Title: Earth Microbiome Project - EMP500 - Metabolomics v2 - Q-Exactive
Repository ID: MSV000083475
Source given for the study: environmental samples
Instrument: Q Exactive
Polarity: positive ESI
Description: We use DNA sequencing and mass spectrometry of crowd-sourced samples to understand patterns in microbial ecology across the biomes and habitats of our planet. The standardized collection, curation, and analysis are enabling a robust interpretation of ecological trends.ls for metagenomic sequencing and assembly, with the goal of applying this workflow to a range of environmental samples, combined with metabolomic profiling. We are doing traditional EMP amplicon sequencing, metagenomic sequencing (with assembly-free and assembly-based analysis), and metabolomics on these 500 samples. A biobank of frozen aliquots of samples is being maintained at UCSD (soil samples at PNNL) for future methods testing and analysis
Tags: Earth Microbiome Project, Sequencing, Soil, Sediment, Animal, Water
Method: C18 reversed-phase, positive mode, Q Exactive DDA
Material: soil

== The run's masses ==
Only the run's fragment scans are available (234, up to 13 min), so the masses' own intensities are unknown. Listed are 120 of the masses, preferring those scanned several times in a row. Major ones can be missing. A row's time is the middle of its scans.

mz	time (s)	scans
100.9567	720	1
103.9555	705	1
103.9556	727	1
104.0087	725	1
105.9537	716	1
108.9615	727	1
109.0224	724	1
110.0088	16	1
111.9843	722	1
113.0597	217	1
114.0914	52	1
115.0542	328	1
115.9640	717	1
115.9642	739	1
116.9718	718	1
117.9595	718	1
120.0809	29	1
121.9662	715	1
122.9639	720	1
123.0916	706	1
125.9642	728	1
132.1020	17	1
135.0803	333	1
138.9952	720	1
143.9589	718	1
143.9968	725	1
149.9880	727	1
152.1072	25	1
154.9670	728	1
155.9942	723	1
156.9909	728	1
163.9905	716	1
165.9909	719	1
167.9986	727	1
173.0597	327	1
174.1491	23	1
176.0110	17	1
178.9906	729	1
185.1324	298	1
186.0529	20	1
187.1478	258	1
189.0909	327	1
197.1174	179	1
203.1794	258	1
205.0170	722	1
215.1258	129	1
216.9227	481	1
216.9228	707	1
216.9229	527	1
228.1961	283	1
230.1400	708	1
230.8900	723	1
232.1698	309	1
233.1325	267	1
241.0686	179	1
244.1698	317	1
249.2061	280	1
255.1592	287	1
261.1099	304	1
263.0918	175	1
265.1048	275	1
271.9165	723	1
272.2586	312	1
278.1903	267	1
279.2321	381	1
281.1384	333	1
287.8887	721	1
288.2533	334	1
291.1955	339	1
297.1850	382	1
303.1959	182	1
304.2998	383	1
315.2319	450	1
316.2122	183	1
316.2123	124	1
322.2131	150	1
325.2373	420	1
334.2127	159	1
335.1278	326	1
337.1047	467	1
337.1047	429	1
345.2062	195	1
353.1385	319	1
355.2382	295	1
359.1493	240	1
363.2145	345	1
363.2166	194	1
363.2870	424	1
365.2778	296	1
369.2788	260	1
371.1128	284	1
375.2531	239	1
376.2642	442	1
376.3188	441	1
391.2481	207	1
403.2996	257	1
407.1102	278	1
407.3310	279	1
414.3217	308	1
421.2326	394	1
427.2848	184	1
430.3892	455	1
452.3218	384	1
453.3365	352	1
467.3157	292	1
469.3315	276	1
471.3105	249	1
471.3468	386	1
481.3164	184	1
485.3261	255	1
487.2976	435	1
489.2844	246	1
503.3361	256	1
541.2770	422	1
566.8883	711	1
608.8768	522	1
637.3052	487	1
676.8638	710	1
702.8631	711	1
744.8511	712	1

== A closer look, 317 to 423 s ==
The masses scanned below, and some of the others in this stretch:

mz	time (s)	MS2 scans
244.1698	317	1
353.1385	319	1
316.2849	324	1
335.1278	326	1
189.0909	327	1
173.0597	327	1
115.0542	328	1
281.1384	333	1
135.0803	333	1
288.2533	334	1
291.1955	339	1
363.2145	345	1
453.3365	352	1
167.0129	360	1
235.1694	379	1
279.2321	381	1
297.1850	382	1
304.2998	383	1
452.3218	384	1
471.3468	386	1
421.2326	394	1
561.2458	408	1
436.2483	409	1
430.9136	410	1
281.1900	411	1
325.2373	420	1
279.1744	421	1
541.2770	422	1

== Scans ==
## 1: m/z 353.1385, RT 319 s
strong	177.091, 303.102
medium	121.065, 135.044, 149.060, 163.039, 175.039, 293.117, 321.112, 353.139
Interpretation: Level 3: related to the [M+H-H2O]+ ion of arctigenin, COc1cc(CC2C(=O)OCC2Cc2ccc(OC)c(OC)c2)ccc1O, with -H2 (-2.0157 Da). That gives C21H21O5+.
Annotated peaks: m/z 353.139 precursor; m/z 321.112 C20H17O4+ (loss of CH4O); m/z 303.102 C20H15O3+; m/z 293.117 C19H17O3+ (loss of C2H4O2); m/z 177.091 C11H13O2+; m/z 175.039 C10H7O3+; m/z 163.039 C9H7O3+; m/z 149.060 C9H9O2+; m/z 135.044 C8H7O2+; m/z 121.065 C8H9O+

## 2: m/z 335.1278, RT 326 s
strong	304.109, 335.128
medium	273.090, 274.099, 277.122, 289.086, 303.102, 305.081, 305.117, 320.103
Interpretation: Composition C21H19O4+; not identified further. Confidence 1.00.
Annotated peaks: m/z 335.128 precursor; m/z 305.117 C20H17O3+ (loss of CH2O); m/z 305.081 C19H13O4+ (loss of C2H6); m/z 304.109 C20H16O3+•; m/z 303.102 C20H15O3+ (loss of CH4O); m/z 289.086 C19H13O3+ (loss of C2H6O); m/z 277.122 C19H17O2+ (loss of C2H2O2); m/z 274.099 C19H14O2+•

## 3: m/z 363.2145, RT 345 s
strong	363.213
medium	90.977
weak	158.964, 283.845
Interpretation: Tentative composition C19H32NaO5+. Another ion of the same compound would help confirm this.

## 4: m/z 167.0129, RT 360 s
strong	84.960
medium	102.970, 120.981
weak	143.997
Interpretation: Likely inorganic or metal-containing ion. Confidence 0.80.

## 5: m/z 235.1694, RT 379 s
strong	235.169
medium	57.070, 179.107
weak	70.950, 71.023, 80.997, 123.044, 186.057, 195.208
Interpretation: [M+H]+ of C15H22O2, probably 3,5-Ditert-butyl-4-hydroxybenzaldehyde, CC(C)(C)c1cc(C=O)cc(C(C)(C)C)c1O. Confidence 0.88.
Annotated peaks: m/z 235.169 precursor; m/z 179.107 C11H15O2+ (loss of C4H8); m/z 123.044 C7H7O2+; m/z 80.997 C4HO2+; m/z 57.070 C4H9+
Structure candidates for C15H22O2 [M+H]+, most likely first: 88% 3,5-Ditert-butyl-4-hydroxybenzaldehyde, CC(C)(C)c1cc(C=O)cc(C(C)(C)C)c1O; 6% 3,5-Di-tert-butylsalicylaldehyde, CC(C)(C)c1cc(C=O)c(O)c(C(C)(C)C)c1; 6% something else

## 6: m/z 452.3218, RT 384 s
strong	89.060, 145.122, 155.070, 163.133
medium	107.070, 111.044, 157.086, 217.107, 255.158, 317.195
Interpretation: [M+NH4]+ of C22H42O8; best candidate, uncertain: Bis[2-(2-butoxyethoxy)ethyl] hexandioate, CCCCOCCOCCOC(=O)CCCCC(=O)OCCOCCOCCCC. Confidence 0.70.
Annotated peaks: m/z 217.107 C10H17O5+; m/z 163.133 C8H19O3+; m/z 157.086 C8H13O3+; m/z 155.070 C8H11O3+; m/z 145.122 C8H17O2+; m/z 111.044 C6H7O2+; m/z 107.070 C4H11O3+; m/z 89.060 C4H9O2+
Structure candidates for C22H42O8 [M+NH4]+, most likely first: 70% Bis[2-(2-butoxyethoxy)ethyl] hexandioate, CCCCOCCOCCOC(=O)CCCCC(=O)OCCOCCOCCCC; 30% something else

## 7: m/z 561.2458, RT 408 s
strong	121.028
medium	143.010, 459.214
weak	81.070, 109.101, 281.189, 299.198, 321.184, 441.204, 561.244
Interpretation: C31H38NaO8+; most likely C31H38O8 as [M+Na]+. No structure assigned. Confidence 0.99. Class: Prenol lipids.
Annotated peaks: m/z 561.244 precursor; m/z 459.214 C27H32NaO5+; m/z 441.204 C27H30NaO4+; m/z 321.184 C20H26NaO2+; m/z 299.198 C18H28NaO2+; m/z 281.189 C20H25O+; m/z 143.010 C7H4NaO2+; m/z 121.028 C7H5O2+; m/z 109.101 C8H13+; m/z 81.070 C6H9+
Structure candidates for C31H38O8 [M+Na]+, most likely first: 11% C=CC(=C)CCC1(C)C(C)CCC23C(=CC(OC(=O)c4ccc(O)cc4)CC12)C(OC(C)=O)OC3OC(C)=O (in silico); 89% something else

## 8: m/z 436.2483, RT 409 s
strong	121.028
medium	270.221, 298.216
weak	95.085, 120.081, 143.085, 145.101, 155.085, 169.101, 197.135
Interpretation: Tentative composition C27H34NO4+. Confidence 0.83.
Annotated peaks: m/z 298.216 C20H28NO+; m/z 270.221 C19H28N+; m/z 169.101 C13H13+; m/z 155.085 C12H11+; m/z 145.101 C11H13+; m/z 143.085 C11H11+; m/z 121.028 C7H5O2+; m/z 120.081 C8H10N+; m/z 95.085 C7H11+

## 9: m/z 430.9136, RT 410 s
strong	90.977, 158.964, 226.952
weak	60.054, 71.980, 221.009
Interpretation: Likely salt cluster ion. Confidence 0.84.

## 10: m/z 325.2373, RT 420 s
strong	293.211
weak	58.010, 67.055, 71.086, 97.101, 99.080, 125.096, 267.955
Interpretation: Tentatively the lipid FA 18:3;O2 methyl ester (C19H32O4, [M+H]+). Confidence 0.65.
Annotated peaks: m/z 293.211 C18H29O3+ (loss of CH4O); m/z 125.096 C8H13O+; m/z 99.080 C6H11O+; m/z 97.101 C7H13+; m/z 71.086 C5H11+; m/z 67.055 C5H7+

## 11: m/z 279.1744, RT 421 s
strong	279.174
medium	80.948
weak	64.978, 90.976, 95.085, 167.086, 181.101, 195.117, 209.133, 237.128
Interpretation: Tentative composition C20H23O+. Confidence 0.56.
Annotated peaks: m/z 279.174 precursor; m/z 237.128 C17H17O+ (loss of C3H6); m/z 209.133 C16H17+ (loss of C4H6O); m/z 195.117 C15H15+ (loss of C5H8O); m/z 181.101 C14H13+ (loss of C6H10O); m/z 167.086 C13H11+; m/z 95.085 C7H11+

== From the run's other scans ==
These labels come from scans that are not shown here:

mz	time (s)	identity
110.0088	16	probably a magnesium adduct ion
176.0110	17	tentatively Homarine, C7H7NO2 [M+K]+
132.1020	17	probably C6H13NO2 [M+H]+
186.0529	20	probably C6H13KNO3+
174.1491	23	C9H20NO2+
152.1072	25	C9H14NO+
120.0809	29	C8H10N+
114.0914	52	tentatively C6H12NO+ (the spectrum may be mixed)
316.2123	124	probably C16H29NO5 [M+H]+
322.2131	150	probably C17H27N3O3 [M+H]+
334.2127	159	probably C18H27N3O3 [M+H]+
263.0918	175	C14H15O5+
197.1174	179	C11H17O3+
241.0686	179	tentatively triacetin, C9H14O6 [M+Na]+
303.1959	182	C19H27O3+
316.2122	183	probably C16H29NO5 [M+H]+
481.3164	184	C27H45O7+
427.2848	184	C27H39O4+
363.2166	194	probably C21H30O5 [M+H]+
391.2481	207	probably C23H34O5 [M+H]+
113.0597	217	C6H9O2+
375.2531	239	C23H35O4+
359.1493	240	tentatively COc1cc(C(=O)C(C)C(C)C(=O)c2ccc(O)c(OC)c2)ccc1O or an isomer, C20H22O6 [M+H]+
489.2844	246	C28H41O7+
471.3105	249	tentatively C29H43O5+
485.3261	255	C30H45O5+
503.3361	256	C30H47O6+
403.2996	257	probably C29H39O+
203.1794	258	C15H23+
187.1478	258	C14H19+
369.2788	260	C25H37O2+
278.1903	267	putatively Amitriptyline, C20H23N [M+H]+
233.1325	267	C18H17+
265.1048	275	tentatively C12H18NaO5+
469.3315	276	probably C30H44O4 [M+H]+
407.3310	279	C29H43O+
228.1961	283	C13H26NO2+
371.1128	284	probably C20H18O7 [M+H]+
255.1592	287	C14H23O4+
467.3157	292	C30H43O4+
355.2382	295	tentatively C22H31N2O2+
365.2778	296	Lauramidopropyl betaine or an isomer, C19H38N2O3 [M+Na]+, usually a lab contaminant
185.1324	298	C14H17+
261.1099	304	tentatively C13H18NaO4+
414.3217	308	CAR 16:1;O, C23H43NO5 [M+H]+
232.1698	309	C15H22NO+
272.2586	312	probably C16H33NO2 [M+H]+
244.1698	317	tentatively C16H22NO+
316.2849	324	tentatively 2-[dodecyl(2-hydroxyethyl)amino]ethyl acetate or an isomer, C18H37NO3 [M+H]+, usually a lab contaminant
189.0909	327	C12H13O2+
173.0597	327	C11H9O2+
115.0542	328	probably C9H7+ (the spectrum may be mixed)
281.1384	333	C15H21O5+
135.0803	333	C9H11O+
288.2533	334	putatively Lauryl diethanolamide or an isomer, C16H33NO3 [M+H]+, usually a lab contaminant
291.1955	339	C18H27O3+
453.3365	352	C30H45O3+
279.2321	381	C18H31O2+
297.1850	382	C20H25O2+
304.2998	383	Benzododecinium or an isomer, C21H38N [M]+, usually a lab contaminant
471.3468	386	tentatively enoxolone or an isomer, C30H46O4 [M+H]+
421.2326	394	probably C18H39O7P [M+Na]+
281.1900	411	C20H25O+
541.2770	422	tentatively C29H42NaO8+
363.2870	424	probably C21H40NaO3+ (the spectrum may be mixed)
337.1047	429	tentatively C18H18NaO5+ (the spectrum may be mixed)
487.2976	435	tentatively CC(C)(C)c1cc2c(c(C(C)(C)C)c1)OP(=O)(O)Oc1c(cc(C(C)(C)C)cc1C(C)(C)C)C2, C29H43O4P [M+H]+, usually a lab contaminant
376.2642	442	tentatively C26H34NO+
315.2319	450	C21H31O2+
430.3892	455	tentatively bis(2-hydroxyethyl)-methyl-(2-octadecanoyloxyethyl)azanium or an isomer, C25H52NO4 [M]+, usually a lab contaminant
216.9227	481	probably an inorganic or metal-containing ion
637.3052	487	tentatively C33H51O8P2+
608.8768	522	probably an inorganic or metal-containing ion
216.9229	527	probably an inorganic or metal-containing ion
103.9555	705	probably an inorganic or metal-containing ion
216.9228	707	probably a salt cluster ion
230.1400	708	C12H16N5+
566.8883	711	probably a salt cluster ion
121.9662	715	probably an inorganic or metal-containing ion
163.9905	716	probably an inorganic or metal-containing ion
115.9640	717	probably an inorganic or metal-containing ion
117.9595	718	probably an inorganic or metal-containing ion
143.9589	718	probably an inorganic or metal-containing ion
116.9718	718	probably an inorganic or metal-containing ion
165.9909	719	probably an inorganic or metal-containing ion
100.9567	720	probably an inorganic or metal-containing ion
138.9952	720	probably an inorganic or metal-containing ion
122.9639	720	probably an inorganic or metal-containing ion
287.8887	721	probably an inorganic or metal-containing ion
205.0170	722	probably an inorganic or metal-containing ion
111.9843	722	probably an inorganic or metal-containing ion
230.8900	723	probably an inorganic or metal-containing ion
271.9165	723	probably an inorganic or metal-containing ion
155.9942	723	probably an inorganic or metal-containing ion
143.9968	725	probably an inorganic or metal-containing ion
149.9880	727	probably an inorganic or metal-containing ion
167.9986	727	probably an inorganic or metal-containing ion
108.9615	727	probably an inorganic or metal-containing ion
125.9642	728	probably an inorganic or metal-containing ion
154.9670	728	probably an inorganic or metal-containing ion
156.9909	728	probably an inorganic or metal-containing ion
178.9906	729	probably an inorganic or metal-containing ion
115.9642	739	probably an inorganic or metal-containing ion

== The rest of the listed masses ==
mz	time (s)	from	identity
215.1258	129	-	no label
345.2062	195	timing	probably [M+H-H2O]+ of the molecule that gives 363.2166 (C21H30O5)
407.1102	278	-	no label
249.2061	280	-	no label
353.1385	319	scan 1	C21H21O5+
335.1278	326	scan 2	C21H19O4+
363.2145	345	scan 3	tentatively C19H32NaO5+
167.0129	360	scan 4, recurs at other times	probably an inorganic or metal-containing ion (perhaps background, or a peak's tail)
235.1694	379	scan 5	likely 3,5-Ditert-butyl-4-hydroxybenzaldehyde, C15H22O2 [M+H]+, usually a lab contaminant
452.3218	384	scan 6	tentatively Bis[2-(2-butoxyethoxy)ethyl] hexandioate, C22H42O8 [M+NH4]+, usually a lab contaminant
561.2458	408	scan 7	probably C31H38O8 [M+Na]+
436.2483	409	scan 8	tentatively C27H34NO4+
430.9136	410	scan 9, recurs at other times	probably a salt cluster ion (perhaps background, or a peak's tail)
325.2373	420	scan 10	tentatively FA 18:3;O2 methyl ester, C19H32O4 [M+H]+
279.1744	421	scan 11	tentatively C20H23O+
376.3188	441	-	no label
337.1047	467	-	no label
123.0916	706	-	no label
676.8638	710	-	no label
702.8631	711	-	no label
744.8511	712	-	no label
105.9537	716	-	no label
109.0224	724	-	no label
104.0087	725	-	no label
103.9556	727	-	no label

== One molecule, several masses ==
- At 194 s, 2 masses probably come from one molecule, C21H30O5: 363.2166 [M+H]+ and 345.2062 [M+H-H2O]+.